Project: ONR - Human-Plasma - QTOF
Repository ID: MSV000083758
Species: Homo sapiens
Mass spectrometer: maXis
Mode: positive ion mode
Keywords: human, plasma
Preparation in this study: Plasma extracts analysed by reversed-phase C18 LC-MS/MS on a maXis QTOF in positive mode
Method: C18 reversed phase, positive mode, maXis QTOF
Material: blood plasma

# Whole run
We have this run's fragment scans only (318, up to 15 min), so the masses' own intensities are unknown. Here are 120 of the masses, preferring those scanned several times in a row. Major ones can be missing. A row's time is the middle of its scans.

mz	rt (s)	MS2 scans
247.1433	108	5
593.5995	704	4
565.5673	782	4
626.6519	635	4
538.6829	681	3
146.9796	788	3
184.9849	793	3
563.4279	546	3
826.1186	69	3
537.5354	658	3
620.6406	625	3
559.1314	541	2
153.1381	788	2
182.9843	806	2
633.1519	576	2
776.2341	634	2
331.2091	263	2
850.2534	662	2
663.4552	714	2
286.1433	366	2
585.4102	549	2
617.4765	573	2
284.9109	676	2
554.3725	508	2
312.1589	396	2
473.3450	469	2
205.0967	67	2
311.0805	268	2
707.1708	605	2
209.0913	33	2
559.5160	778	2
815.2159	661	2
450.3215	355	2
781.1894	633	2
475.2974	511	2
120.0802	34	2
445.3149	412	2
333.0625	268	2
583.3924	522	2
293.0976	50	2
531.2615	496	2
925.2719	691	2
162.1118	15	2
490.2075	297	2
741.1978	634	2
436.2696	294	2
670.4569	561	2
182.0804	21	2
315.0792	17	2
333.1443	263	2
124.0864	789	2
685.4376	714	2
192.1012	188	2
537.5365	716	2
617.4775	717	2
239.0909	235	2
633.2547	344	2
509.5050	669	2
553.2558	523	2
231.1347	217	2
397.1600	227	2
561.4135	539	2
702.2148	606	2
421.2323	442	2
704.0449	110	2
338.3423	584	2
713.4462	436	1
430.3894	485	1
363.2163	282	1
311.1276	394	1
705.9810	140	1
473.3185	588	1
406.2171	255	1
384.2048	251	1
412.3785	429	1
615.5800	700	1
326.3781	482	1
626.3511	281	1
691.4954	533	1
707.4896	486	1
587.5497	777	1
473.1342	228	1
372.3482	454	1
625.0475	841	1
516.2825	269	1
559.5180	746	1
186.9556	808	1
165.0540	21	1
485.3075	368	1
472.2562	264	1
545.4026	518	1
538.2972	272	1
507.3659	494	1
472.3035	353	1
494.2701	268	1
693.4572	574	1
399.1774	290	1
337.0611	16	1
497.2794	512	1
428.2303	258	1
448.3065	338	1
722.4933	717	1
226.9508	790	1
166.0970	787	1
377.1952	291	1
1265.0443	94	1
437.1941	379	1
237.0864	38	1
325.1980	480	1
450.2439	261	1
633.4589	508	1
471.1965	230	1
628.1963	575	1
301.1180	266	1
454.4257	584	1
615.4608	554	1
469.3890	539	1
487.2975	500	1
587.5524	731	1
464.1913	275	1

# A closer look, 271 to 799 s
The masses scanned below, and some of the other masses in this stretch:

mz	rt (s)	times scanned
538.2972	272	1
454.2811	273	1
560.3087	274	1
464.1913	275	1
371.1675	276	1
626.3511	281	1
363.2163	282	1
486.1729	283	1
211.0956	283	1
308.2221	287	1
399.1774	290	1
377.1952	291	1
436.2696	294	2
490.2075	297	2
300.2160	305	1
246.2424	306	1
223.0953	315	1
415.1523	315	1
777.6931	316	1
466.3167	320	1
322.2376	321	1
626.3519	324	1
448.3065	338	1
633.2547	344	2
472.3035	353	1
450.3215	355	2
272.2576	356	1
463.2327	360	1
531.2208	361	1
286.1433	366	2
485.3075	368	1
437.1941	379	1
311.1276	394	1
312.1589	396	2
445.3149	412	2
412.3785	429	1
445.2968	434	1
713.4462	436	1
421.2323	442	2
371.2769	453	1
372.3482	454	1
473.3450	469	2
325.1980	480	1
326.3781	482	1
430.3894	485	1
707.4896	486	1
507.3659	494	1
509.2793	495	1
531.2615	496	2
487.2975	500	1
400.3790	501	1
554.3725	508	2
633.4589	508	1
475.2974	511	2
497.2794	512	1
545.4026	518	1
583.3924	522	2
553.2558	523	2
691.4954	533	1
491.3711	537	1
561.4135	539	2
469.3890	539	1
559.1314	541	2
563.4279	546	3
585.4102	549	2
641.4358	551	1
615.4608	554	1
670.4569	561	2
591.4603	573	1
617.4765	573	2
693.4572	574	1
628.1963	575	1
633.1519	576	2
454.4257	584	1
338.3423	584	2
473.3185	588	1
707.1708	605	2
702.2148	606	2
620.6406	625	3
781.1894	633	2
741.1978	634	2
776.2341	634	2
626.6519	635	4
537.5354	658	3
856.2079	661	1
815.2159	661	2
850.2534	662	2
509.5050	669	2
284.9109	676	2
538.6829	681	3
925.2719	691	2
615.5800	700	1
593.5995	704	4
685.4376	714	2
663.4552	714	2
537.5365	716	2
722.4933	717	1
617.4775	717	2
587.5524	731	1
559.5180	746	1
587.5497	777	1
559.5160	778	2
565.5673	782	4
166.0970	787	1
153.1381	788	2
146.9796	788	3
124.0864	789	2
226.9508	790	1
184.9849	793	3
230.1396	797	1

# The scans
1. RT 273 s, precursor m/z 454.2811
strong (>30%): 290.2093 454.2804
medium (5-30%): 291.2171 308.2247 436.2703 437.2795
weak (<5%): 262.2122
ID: C24H40NO7+; most likely C24H39NO7 as [M+H]+. No structure assigned. Confidence 0.87.
Peak assignments:
290.2093 C18H28NO2+
291.2171 C15H31O5+
436.2703 C24H38NO6+ loss of H2O
454.2804 precursor

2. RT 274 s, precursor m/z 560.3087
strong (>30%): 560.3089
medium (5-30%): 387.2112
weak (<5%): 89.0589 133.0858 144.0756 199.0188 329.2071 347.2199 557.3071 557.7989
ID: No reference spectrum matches. Formula: undetermined. Fragments with one fitting formula: 144.0756 C5H10N3O2+, 133.0858 C6H13O3+, 89.0589 C4H9O2+. Commonly read as 133.0858 (polyethylene glycol unit), 89.0589 (polyethylene glycol unit), though other structures fit.

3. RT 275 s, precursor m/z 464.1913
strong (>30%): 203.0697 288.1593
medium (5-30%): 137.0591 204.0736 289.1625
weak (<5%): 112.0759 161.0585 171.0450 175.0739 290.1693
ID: C23H30NO9+; most likely C23H29NO9 as [M+H]+. No structure assigned. Confidence 0.98.
Peak assignments:
137.0591 C8H9O2+
203.0697 C12H11O3+
288.1593 C17H22NO3+
Possible structures for C23H29NO9 [M+H]+ (probability):
COc1cc(C=CC=CC(=O)N2CCCCC2)ccc1OC1OC(C(=O)O)C(O)C(O)C1O (in silico) 21%
COc1ccc(C=CC=CC(=O)N2CCCCC2)cc1OC1OC(C(=O)O)C(O)C(O)C1O (in silico) 3%
other 76%

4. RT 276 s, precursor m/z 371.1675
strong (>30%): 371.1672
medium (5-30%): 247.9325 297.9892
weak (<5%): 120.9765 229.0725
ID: Tentative composition C16H28NaO8+. This scan alone may not settle the call.

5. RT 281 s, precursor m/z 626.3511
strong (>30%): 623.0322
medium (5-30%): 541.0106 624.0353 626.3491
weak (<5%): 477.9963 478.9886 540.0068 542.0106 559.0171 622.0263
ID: Tentative composition C32H52NO11+. This scan alone may not settle the call. Some main peaks are unassigned, so the spectrum may be mixed.

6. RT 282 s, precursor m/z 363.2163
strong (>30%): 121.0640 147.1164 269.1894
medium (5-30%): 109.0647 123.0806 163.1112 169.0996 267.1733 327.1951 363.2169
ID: [M+H]+ of C21H30O5. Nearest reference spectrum Hydrocortisone, CC12CCC(=O)C=C1CCC1C2C(O)CC2(C)C1CCC2(O)C(=O)CO; the fit is partial, so an isomer is as likely.
Peak assignments:
109.0647 C7H9O+
121.0640 C8H9O+
123.0806 C8H11O+
147.1164 C11H15+
163.1112 C11H15O+
169.0996 C13H13+
267.1733 C19H23O+
269.1894 C19H25O+ loss of C2H6O4
327.1951 C21H27O3+ loss of 2 H2O
363.2169 precursor

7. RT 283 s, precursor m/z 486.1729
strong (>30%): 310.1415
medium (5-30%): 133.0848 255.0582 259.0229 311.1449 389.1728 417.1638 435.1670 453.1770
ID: C23H29NNaO9+; most likely C23H29NO9 as [M+Na]+. No structure assigned. Another ion of the same compound would help confirm this. Confidence 0.84.
Peak assignments:
133.0848 C6H13O3+
259.0229 C13H7O6+

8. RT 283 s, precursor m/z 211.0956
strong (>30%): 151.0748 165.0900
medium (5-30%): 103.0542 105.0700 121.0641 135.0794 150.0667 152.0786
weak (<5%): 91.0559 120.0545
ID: Level 3: related to the [M+H]+ ion of 46-dimethylcurvulinic acid, CC(=O)c1c(O)c(C)c(O)c(C)c1CC(=O)O, with -CO (-27.9949 Da). 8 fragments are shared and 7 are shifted. Formula C11H14O4, [M+H]+. The link is tentative.
Peak assignments:
103.0542 C8H7+
105.0700 C8H9+
121.0641 C8H9O+ loss of C3H6O3
135.0794 C9H11O+ loss of C2H4O3
151.0748 C9H11O2+ loss of C2H4O2
165.0900 C10H13O2+ loss of CH2O2

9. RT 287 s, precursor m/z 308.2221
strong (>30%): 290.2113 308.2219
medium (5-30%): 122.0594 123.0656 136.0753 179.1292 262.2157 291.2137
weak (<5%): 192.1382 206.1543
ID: C18H30NO3+; most likely C18H29NO3 as [M+H]+. No structure assigned. Confidence 0.99.
Peak assignments:
122.0594 C7H8NO+
136.0753 C8H10NO+
179.1292 C11H17NO+•
192.1382 C12H18NO+
262.2157 C17H28NO+ loss of CH2O2
290.2113 C18H28NO2+ loss of H2O
308.2219 precursor

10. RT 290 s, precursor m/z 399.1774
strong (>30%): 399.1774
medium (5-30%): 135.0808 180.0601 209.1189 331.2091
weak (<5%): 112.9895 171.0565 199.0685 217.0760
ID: Likely Bisphenol A bis(2,3-dihydroxypropyl) ether, CC(C)(c1ccc(OCC(O)CO)cc1)c1ccc(OCC(O)CO)cc1 (C21H28O6, [M+Na]+).

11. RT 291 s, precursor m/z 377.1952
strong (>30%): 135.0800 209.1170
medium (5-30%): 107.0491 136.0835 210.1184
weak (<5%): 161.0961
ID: Elutes with scan 10, and together they fit one molecule, C21H28O6, as [M+Na]+ there and [M+H]+ here. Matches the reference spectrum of Bisphenol A bis(2,3-dihydroxypropyl) ether. Formula C21H28O6, ion [M+H]+, structure CC(C)(c1ccc(OCC(O)CO)cc1)c1ccc(OCC(O)CO)cc1.
Peak assignments:
107.0491 C7H7O+
135.0800 C9H11O+
161.0961 C11H13O+
209.1170 C12H17O3+

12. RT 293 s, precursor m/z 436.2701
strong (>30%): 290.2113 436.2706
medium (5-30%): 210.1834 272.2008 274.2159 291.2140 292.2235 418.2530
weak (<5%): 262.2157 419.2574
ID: Ion formula C24H38NO6+; adduct and structure open. Confidence 0.99.
Peak assignments:
210.1834 C13H24NO+
262.2157 C17H28NO+
272.2008 C18H26NO+
274.2159 C18H28NO+
290.2113 C18H28NO2+
436.2706 precursor

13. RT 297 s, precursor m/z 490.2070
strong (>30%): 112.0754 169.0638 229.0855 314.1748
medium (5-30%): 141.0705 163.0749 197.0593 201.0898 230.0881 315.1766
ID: C25H32NO9+; most likely C25H31NO9 as [M+H]+. No structure assigned. Confidence 0.88. Class: Organooxygen compounds.
Peak assignments:
112.0754 C6H10NO+
163.0749 C10H11O2+
169.0638 C12H9O+
197.0593 C13H9O2+
201.0898 C13H13O2+
229.0855 C14H13O3+
314.1748 C19H24NO3+
Possible structures for C25H31NO9 [M+H]+ (probability):
COc1cc(C=CC=CC=CC(=O)N2CCCCC2)ccc1OC1OC(C(=O)O)C(O)C(O)C1O (in silico) 15%
other 85%

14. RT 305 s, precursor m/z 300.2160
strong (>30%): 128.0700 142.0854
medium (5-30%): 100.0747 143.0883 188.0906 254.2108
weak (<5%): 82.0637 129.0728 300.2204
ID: C16H30NO4+; most likely C16H29NO4 as [M+H]+. No structure assigned. Confidence 0.99.
Peak assignments:
100.0747 C5H10NO+
128.0700 C6H10NO2+
142.0854 C7H12NO2+
188.0906 C8H14NO4+
254.2108 C15H28NO2+ loss of CH2O2
Possible structures for C16H29NO4 [M+H]+ (probability):
4-(2-ethylhexoxy)-4-oxo-2-pyrrolidin-1-ylbutanoic acid, CCCCC(CC)COC(=O)CC(C(=O)O)N1CCCC1 22%
CCCCC(CC)COC(=O)CCN1CCCC1C(=O)O (in silico) 8%
other 70%

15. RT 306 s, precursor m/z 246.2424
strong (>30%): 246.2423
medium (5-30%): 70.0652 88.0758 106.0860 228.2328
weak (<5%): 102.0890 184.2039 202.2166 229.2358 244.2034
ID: Ion formula C14H32NO2+; adduct and structure open. This scan alone may not settle the call. Confidence 0.98.
Peak assignments:
202.2166 C12H28NO+ loss of C2H4O
246.2423 precursor

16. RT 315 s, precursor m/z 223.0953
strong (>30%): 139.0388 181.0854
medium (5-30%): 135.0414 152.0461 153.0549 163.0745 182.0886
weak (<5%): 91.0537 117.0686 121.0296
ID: Ion formula C12H15O4+; adduct and structure open. Confidence 1.00.
Peak assignments:
139.0388 C7H7O3+ loss of C5H8O
153.0549 C8H9O3+ loss of C4H6O
163.0745 C10H11O2+ loss of C2H4O2
181.0854 C10H13O3+ loss of C2H2O

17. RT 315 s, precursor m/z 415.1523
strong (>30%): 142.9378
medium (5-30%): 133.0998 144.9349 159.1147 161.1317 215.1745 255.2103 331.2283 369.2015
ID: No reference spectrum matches. Formula: undetermined. Fragments with one fitting formula: 161.1317 C12H17+, 133.0998 C10H13+.

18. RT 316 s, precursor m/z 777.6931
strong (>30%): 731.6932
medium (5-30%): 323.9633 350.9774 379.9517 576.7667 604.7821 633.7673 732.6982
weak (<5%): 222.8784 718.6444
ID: Tentative composition C47H94NaO6+. This scan alone may not settle the call.

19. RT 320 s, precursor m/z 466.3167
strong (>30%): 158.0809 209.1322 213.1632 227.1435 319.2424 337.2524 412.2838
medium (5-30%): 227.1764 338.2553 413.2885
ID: Tentative: glycocholic acid (C26H43NO6, [M+H]+), CC(CCC(O)=NCC(=O)O)C1CCC2C3C(O)CC4CC(O)CCC4(C)C3CC(O)C12C, or a close isomer.
Peak assignments:
158.0809 C7H12NO3+
209.1322 C16H17+
213.1632 C16H21+
227.1435 C16H19O+
319.2424 C24H31+
337.2524 C24H33O+
412.2838 C26H38NO3+ loss of 3 H2O

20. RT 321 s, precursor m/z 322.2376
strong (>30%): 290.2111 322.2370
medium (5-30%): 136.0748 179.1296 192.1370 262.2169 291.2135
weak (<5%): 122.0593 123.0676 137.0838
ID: Tentatively methyl 12-(5-hydroxy-6-methyl-2-pyridinyl)dodecanoate, COC(=O)CCCCCCCCCCCc1ccc(O)c(C)n1 or a related isomer (C19H31NO3, [M+H]+). Confidence 0.50.
Peak assignments:
122.0593 C7H8NO+
136.0748 C8H10NO+
179.1296 C11H17NO+•
192.1370 C12H18NO+
262.2169 C17H28NO+ loss of C2H4O2
290.2111 C18H28NO2+ loss of CH4O
322.2370 precursor
Possible structures for C19H31NO3 [M+H]+ (probability):
methyl 12-(5-hydroxy-6-methyl-2-pyridinyl)dodecanoate, COC(=O)CCCCCCCCCCCc1ccc(O)c(C)n1 27%
other 73%

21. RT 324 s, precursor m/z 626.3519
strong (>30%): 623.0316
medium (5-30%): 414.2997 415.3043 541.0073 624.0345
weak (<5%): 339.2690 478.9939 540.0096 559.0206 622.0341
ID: C32H52NO11+; most likely C32H51NO11 as [M+H]+. No structure assigned. Some main peaks are unassigned, so the spectrum may be mixed.

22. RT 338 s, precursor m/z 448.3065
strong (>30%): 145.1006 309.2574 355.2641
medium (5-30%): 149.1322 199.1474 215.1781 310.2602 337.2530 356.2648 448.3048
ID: Ion formula C26H42NO5+; adduct and structure open. Confidence 1.00. Class: Steroids and steroid derivatives.
Peak assignments:
145.1006 C11H13+
149.1322 C11H17+
199.1474 C15H19+
215.1781 C16H23+
309.2574 C23H33+
337.2530 C24H33O+
448.3048 precursor

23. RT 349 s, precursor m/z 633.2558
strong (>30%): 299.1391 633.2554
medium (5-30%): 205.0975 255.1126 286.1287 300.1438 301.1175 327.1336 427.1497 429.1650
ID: Tentative composition C33H37N4O9+. Confidence 0.66.
Peak assignments:
205.0975 C11H13N2O2+
255.1126 C15H15N2O2+
286.1287 C13H20NO6+
299.1391 C17H19N2O3+
301.1175 C16H17N2O4+
327.1336 C18H19N2O4+
429.1650 C22H25N2O7+
633.2554 precursor

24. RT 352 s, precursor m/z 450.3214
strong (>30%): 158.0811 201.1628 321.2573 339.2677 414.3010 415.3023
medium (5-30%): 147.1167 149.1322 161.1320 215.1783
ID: Formula C26H43NO5, ion [M+H]+. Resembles Glycoursodeoxycholic acid (CC(CCC(=O)NCC(=O)O)C1CCC2C3C(O)CC4CC(O)CCC4(C)C3CCC12C) but not peak for peak; possibly an isomer. Could also be glycodeoxycholic acid (CC(CCC(=O)NCC(=O)O)C1CCC2C3CCC4CC(O)CCC4(C)C3CC(O)C12C).
Peak assignments:
147.1167 C11H15+
149.1322 C11H17+
158.0811 C7H12NO3+
161.1320 C12H17+
201.1628 C15H21+
215.1783 C16H23+
321.2573 C24H33+
339.2677 C24H35O+
414.3010 C26H40NO3+ loss of 2 H2O

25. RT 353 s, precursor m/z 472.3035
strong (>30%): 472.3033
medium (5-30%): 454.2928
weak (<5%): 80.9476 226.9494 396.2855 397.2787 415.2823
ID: Comes out with scan 24, and the two masses fit one molecule, C26H43NO5, as [M+H]+ there and [M+Na]+ here. Likely Glycoursodeoxycholic acid, CC(CCC(=O)NCC(=O)O)C1CCC2C3C(O)CC4CC(O)CCC4(C)C3CCC12C or a close isomer (C26H43NO5, [M+Na]+). Confidence 0.71. Class: Steroids and steroid derivatives.
Peak assignments:
454.2928 C26H41NNaO4+ loss of H2O
472.3033 precursor
Possible structures for C26H43NO5 [M+Na]+ (probability):
Glycoursodeoxycholic acid, CC(CCC(=O)NCC(=O)O)C1CCC2C3C(O)CC4CC(O)CCC4(C)C3CCC12C 48%
other 52%

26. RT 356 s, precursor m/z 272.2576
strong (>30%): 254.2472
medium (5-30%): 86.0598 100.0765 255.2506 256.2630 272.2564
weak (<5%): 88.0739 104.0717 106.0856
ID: C16H34NO2+; most likely C16H33NO2 as [M+H]+. No structure assigned. Confidence 0.80.
Peak assignments:
86.0598 C4H8NO+
106.0856 C4H12NO2+
254.2472 C16H32NO+ loss of H2O
272.2564 precursor
Possible structures for C16H33NO2 [M+H]+ (probability):
CCCCCCCCCCCCN1CCOC(O)C1 (in silico) 11%
other 89%

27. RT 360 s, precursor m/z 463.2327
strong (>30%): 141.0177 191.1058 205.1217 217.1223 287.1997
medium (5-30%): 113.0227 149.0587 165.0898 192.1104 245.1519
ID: Ion formula C25H35O8+; adduct and structure open. Confidence 0.98.
Peak assignments:
113.0227 C5H5O3+
141.0177 C6H5O4+
149.0587 C9H9O2+
165.0898 C10H13O2+
191.1058 C12H15O2+
205.1217 C13H17O2+
217.1223 C14H17O2+
245.1519 C16H21O2+
287.1997 C19H27O2+

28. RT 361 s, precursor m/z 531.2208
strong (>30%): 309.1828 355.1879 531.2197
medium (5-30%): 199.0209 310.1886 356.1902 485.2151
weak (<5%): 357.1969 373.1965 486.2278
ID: C26H36NaO10+; most likely C26H36O10 as [M+Na]+. No structure assigned. Confidence 0.90.
Peak assignments:
199.0209 C6H8NaO6+
485.2151 C25H34NaO8+ loss of CH2O2
531.2197 precursor

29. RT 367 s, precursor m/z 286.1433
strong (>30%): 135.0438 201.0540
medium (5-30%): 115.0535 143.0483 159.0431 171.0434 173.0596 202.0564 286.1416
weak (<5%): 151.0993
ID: [M+H]+ of Piperine (C17H19NO3); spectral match. O=C(C=CC=Cc1ccc2c(c1)OCO2)N1CCCCC1.
Peak assignments:
115.0535 C9H7+
135.0438 C8H7O2+
143.0483 C10H7O+
159.0431 C10H7O2+
171.0434 C11H7O2+
173.0596 C11H9O2+
201.0540 C12H9O3+ loss of C5H11N
286.1416 precursor

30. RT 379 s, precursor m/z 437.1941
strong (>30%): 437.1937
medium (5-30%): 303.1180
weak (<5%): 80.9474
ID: Tentative composition C24H30NaO6+. This scan alone may not settle the call. Confidence 0.90.
Peak assignments:
303.1180 C15H20NaO5+
437.1937 precursor
Possible structures for C24H30O6 [M+Na]+ (probability):
Dimethyldibenzylidene sorbitol, Cc1ccc(C2OC3COC(c4ccc(C)c(C)c4)OC3C(C(O)CO)O2)cc1C 28%
CCc1ccc(C2OC3COC(c4ccc(CC)cc4)OC3C(C(O)CO)O2)cc1 9%
other 63%

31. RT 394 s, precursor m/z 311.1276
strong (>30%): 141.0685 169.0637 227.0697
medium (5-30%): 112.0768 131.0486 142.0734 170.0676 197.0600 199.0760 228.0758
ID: Tentative composition C19H19O4+. The call may need more than this one scan. Confidence 0.68.
Peak assignments:
131.0486 C9H7O+
141.0685 C11H9+
169.0637 C12H9O+
197.0600 C13H9O2+
227.0697 C14H11O3+ loss of C5H8O

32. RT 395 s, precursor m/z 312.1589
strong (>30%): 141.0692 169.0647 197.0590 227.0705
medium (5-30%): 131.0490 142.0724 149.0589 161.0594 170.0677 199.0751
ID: Ion formula C19H22NO3+; adduct and structure open. Confidence 1.00. Class: Benzodioxoles.
Peak assignments:
131.0490 C9H7O+
141.0692 C11H9+
149.0589 C9H9O2+
161.0594 C10H9O2+
169.0647 C12H9O+
197.0590 C13H9O2+
199.0751 C13H11O2+
227.0705 C14H11O3+ loss of C5H11N

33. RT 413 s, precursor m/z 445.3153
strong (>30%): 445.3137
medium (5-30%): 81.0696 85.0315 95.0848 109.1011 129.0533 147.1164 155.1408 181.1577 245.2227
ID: Tentative composition C24H45O7+. Confidence 0.56.
Peak assignments:
81.0696 C6H9+
95.0848 C7H11+
109.1011 C8H13+
129.0533 C6H9O3+
147.1164 C11H15+
181.1577 C12H21O+
445.3137 precursor

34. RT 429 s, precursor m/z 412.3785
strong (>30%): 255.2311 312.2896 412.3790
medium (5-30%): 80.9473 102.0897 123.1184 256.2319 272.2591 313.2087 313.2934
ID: C25H50NO3+; most likely C25H49NO3 as [M+H]+. No structure assigned. This scan alone may not settle the call. Confidence 0.86.
Peak assignments:
255.2311 C16H31O2+
312.2896 C19H38NO2+
412.3790 precursor
Possible structures for C25H49NO3 [M+H]+ (probability):
CCCCCCCCCCCCCC(=O)OCCN1C(C)(C)CC(O)CC1(C)C (in silico) 18%
other 82%

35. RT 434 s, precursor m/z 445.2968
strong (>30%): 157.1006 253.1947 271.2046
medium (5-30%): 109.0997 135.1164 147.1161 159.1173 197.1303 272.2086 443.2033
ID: C27H41O5+; most likely C27H40O5 as [M+H]+. No structure assigned. Confidence 0.95.
Peak assignments:
109.0997 C8H13+
135.1164 C10H15+
147.1161 C11H15+
157.1006 C12H13+
253.1947 C19H25+
271.2046 C19H27O+

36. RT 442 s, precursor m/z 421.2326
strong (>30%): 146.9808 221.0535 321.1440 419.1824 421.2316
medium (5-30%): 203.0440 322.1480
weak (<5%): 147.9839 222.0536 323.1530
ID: Ion formula C18H39NaO7P+; adduct and structure open. Confidence 1.00.
Peak assignments:
146.9808 C2H5NaO4P+
203.0440 C6H13NaO4P+
221.0535 C6H15NaO5P+
321.1440 C12H27NaO6P+
421.2316 precursor

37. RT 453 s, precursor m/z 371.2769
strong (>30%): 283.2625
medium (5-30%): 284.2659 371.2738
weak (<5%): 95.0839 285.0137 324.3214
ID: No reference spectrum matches. Candidate ion formulas, none certain: C21H39O5+, score 0.12.

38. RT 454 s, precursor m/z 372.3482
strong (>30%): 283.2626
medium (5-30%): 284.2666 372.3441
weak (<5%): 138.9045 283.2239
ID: Ion formula C22H46NO3+; adduct and structure open. Confidence 0.91.
Peak assignments:
283.2626 C18H35O2+ loss of C4H11NO
372.3441 precursor

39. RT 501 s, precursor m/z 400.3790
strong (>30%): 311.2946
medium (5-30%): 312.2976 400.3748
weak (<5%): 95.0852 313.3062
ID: Ion formula C24H50NO3+; adduct and structure open. Confidence 0.99.
Peak assignments:
311.2946 C20H39O2+ loss of C4H11NO
400.3748 precursor
Possible structures for C24H50NO3 [M]+ (probability):
2-hydroxyethyl-dimethyl-(2-octadecanoyloxyethyl)azanium, CCCCCCCCCCCCCCCCCC(=O)OCC[N+](C)(C)CCO 46%
other 54%

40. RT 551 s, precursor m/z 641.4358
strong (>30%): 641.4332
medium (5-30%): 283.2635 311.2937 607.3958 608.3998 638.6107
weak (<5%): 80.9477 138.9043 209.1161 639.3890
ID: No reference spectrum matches. Candidate ion formulas, none certain: C32H66O10P+, score 0.10.

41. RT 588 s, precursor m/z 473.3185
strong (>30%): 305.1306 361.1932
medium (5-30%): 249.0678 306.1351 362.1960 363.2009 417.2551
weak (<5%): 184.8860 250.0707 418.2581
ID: C29H46O3P+; most likely C29H45O3P as [M+H]+. No structure assigned. Confidence 0.94. Class: Benzene and substituted derivatives.
Peak assignments:
305.1306 C17H22O3P+
361.1932 C21H30O3P+
417.2551 C25H38O3P+ loss of C4H8
Possible structures for C29H45O3P [M+H]+ (probability):
CC(C)(C)c1ccc(OP(C)(=O)Oc2ccc(C(C)(C)C)cc2C(C)(C)C)c(C(C)(C)C)c1 25%
bis(2,4-ditert-butylphenyl) methyl phosphite, COP(Oc1ccc(C(C)(C)C)cc1C(C)(C)C)Oc1ccc(C(C)(C)C)cc1C(C)(C)C 14%
Cc1cc(C(C)(C)C)c(OP(O)Oc2ccc(C(C)(C)C)cc2C(C)(C)C)c(C(C)(C)C)c1 11%
other 50%

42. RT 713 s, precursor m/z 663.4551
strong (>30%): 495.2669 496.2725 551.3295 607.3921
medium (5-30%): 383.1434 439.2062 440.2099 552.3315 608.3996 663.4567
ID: C42H63O4P, seen as [M+H]+. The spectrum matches Tris(2,4-di-tert-butylphenyl)phosphate, CC(C)(C)c1ccc(OP(=O)(Oc2ccc(C(C)(C)C)cc2C(C)(C)C)Oc2ccc(C(C)(C)C)cc2C(C)(C)C)c(C(C)(C)C)c1 (MSI level 2).
Peak assignments:
495.2669 C30H40O4P+
551.3295 C34H48O4P+
607.3921 C38H56O4P+ loss of C4H8
608.3996 C38H57O4P+•
663.4567 precursor

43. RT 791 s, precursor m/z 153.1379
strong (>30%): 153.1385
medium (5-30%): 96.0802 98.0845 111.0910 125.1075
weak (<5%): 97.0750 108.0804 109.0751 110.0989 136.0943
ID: Ion formula C9H17N2+; adduct and structure open. Confidence 1.00.
Peak assignments:
96.0802 C6H10N+ loss of C3H7N
97.0750 C5H9N2+ loss of C4H8
108.0804 C7H10N+ loss of C2H7N
109.0751 C6H9N2+ loss of C3H8
111.0910 C6H11N2+ loss of C3H6
125.1075 C7H13N2+ loss of C2H4
153.1385 precursor

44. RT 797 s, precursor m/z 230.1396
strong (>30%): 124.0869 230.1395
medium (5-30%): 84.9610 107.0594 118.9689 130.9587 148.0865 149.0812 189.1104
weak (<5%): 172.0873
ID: Ion formula C12H16N5+; adduct and structure open. Confidence 1.00. Class: Diazines.
Peak assignments:
107.0594 C6H7N2+
124.0869 C6H10N3+
148.0865 C8H10N3+ loss of C4H6N2
149.0812 C7H9N4+ loss of C5H7N
230.1395 precursor

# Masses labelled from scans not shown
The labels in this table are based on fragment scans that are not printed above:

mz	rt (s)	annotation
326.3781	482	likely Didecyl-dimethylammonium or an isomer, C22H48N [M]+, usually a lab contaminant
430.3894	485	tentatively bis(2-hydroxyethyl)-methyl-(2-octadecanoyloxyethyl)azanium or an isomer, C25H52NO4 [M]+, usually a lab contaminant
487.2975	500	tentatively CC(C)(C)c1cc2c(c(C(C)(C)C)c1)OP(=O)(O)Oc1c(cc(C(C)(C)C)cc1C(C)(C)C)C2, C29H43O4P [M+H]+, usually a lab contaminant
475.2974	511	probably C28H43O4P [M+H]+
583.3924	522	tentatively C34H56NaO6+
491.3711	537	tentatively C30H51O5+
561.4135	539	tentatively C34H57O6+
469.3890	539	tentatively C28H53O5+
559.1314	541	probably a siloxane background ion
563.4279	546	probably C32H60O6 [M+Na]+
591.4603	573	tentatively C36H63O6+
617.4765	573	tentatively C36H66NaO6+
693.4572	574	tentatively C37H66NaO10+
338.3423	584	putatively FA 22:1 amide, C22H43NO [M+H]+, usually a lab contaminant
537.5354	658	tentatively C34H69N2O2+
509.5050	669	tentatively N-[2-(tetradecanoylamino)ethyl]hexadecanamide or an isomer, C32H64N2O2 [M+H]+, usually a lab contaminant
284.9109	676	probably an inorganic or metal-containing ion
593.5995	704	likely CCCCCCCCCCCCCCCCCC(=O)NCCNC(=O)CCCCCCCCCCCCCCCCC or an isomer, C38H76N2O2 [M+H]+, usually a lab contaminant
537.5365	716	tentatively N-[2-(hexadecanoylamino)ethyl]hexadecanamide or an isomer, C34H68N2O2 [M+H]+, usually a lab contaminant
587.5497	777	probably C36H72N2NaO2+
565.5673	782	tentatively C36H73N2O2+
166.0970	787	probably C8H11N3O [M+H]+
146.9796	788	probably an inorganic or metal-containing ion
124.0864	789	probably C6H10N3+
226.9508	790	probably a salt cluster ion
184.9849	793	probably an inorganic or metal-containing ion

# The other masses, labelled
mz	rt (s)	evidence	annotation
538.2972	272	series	likely an ethoxylated polymer, in a series with steps of C2H4O
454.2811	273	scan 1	probably C24H39NO7 [M+H]+
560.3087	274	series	likely an ethoxylated polymer, in a series with steps of C2H4O
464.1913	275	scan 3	probably C23H29NO9 [M+H]+
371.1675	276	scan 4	tentatively C16H28NaO8+
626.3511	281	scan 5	tentatively C32H52NO11+ (the spectrum may be mixed)
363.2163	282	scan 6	tentatively Hydrocortisone or an isomer, C21H30O5 [M+H]+
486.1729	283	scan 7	probably C23H29NO9 [M+Na]+
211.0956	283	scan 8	probably C11H14O4 [M+H]+
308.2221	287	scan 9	probably C18H29NO3 [M+H]+
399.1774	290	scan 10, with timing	probably [M+Na]+ of the molecule that gives 377.1952 (putatively Bisphenol A bis(2,3-dihydroxypropyl) ether), usually a lab contaminant
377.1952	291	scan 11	putatively Bisphenol A bis(2,3-dihydroxypropyl) ether, C21H28O6 [M+H]+, usually a lab contaminant
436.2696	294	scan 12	C24H38NO6+
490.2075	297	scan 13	probably C25H31NO9 [M+H]+
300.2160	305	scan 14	probably C16H29NO4 [M+H]+
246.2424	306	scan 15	probably C14H32NO2+
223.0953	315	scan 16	C12H15O4+
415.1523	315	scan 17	unknown
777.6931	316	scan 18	tentatively C47H94NaO6+
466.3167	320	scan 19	tentatively glycocholic acid or an isomer, C26H43NO6 [M+H]+
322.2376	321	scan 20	tentatively methyl 12-(5-hydroxy-6-methyl-2-pyridinyl)dodecanoate or an isomer, C19H31NO3 [M+H]+
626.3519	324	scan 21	probably C32H51NO11 [M+H]+ (the spectrum may be mixed)
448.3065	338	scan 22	C26H42NO5+
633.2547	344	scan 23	tentatively C33H37N4O9+
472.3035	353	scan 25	likely Glycoursodeoxycholic acid or an isomer, C26H43NO5 [M+Na]+
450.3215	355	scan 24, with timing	probably [M+H]+ of the molecule that gives 472.3035 (likely Glycoursodeoxycholic acid or an isomer)
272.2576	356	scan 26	probably C16H33NO2 [M+H]+
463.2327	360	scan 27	C25H35O8+
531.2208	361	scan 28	probably C26H36O10 [M+Na]+
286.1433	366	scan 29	putatively Piperine, C17H19NO3 [M+H]+
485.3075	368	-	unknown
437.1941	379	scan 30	tentatively C24H30NaO6+
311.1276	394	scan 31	tentatively C19H19O4+
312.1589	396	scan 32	C19H22NO3+
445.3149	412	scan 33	tentatively C24H45O7+
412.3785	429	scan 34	probably C25H49NO3 [M+H]+
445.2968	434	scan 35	probably C27H40O5 [M+H]+
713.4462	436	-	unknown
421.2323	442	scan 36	C18H39NaO7P+
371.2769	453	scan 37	unknown
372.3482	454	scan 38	C22H46NO3+
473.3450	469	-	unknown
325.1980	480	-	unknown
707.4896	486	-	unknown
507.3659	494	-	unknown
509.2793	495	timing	probably [M+Na]+ of the molecule that gives 487.2975 (C29H43O4P), usually a lab contaminant
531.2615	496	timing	probably [M+2Na-H]+ of the molecule that gives 487.2975 (C29H43O4P), usually a lab contaminant
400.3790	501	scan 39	C24H50NO3+
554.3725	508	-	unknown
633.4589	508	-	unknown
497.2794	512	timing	probably [M+Na]+ of the molecule that gives 475.2974 (C28H43O4P)
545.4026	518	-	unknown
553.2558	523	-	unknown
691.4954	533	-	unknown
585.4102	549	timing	probably [M+2Na-H]+ of the molecule that gives 563.4279 (C32H60O6)
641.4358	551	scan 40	unknown
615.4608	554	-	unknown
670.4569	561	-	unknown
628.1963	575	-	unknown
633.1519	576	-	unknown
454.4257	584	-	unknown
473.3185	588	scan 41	probably C29H45O3P [M+H]+
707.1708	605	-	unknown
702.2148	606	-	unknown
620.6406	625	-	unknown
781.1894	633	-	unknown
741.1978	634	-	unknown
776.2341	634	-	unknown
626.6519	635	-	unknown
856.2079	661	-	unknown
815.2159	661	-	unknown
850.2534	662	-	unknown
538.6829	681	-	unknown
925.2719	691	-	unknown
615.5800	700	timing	probably [M+Na]+ of the molecule that gives 593.5995 (C38H76N2O2), usually a lab contaminant
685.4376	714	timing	probably [M+Na]+ of the molecule that gives 663.4552 (putatively Tris(2,4-di-tert-butylphenyl)phosphate), usually a lab contaminant
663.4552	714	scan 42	putatively Tris(2,4-di-tert-butylphenyl)phosphate, C42H63O4P [M+H]+, usually a lab contaminant
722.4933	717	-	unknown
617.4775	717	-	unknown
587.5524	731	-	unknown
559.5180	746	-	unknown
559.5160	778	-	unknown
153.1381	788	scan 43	C9H17N2+
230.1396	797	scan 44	C12H16N5+

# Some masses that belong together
- At 291 s, 2 masses probably come from one molecule, putatively Bisphenol A bis(2,3-dihydroxypropyl) ether (C21H28O6), usually a lab contaminant: 377.1952 [M+H]+ and 399.1774 [M+Na]+.
- At 353 s, 2 masses probably come from one molecule, likely Glycoursodeoxycholic acid or an isomer (C26H43NO5): 472.3035 [M+Na]+ and 450.3215 [M+H]+.
- At 500 s, 3 masses probably come from one molecule, tentatively CC(C)(C)c1cc2c(c(C(C)(C)C)c1)OP(=O)(O)Oc1c(cc(C(C)(C)C)cc1C(C)(C)C)C2 (C29H43O4P), usually a lab contaminant: 487.2975 [M+H]+, 509.2793 [M+Na]+ and 531.2615 [M+2Na-H]+.
- At 511 s, 2 masses probably come from one molecule, C28H43O4P: 475.2974 [M+H]+ and 497.2794 [M+Na]+.
- At 546 s, 2 masses probably come from one molecule, C32H60O6: 563.4279 [M+Na]+ and 585.4102 [M+2Na-H]+.
- At 704 s, 2 masses probably come from one molecule, likely CCCCCCCCCCCCCCCCCC(=O)NCCNC(=O)CCCCCCCCCCCCCCCCC or an isomer (C38H76N2O2), usually a lab contaminant: 593.5995 [M+H]+ and 615.5800 [M+Na]+.
- At 714 s, 2 masses probably come from one molecule, putatively Tris(2,4-di-tert-butylphenyl)phosphate (C42H63O4P), usually a lab contaminant: 663.4552 [M+H]+ and 685.4376 [M+Na]+.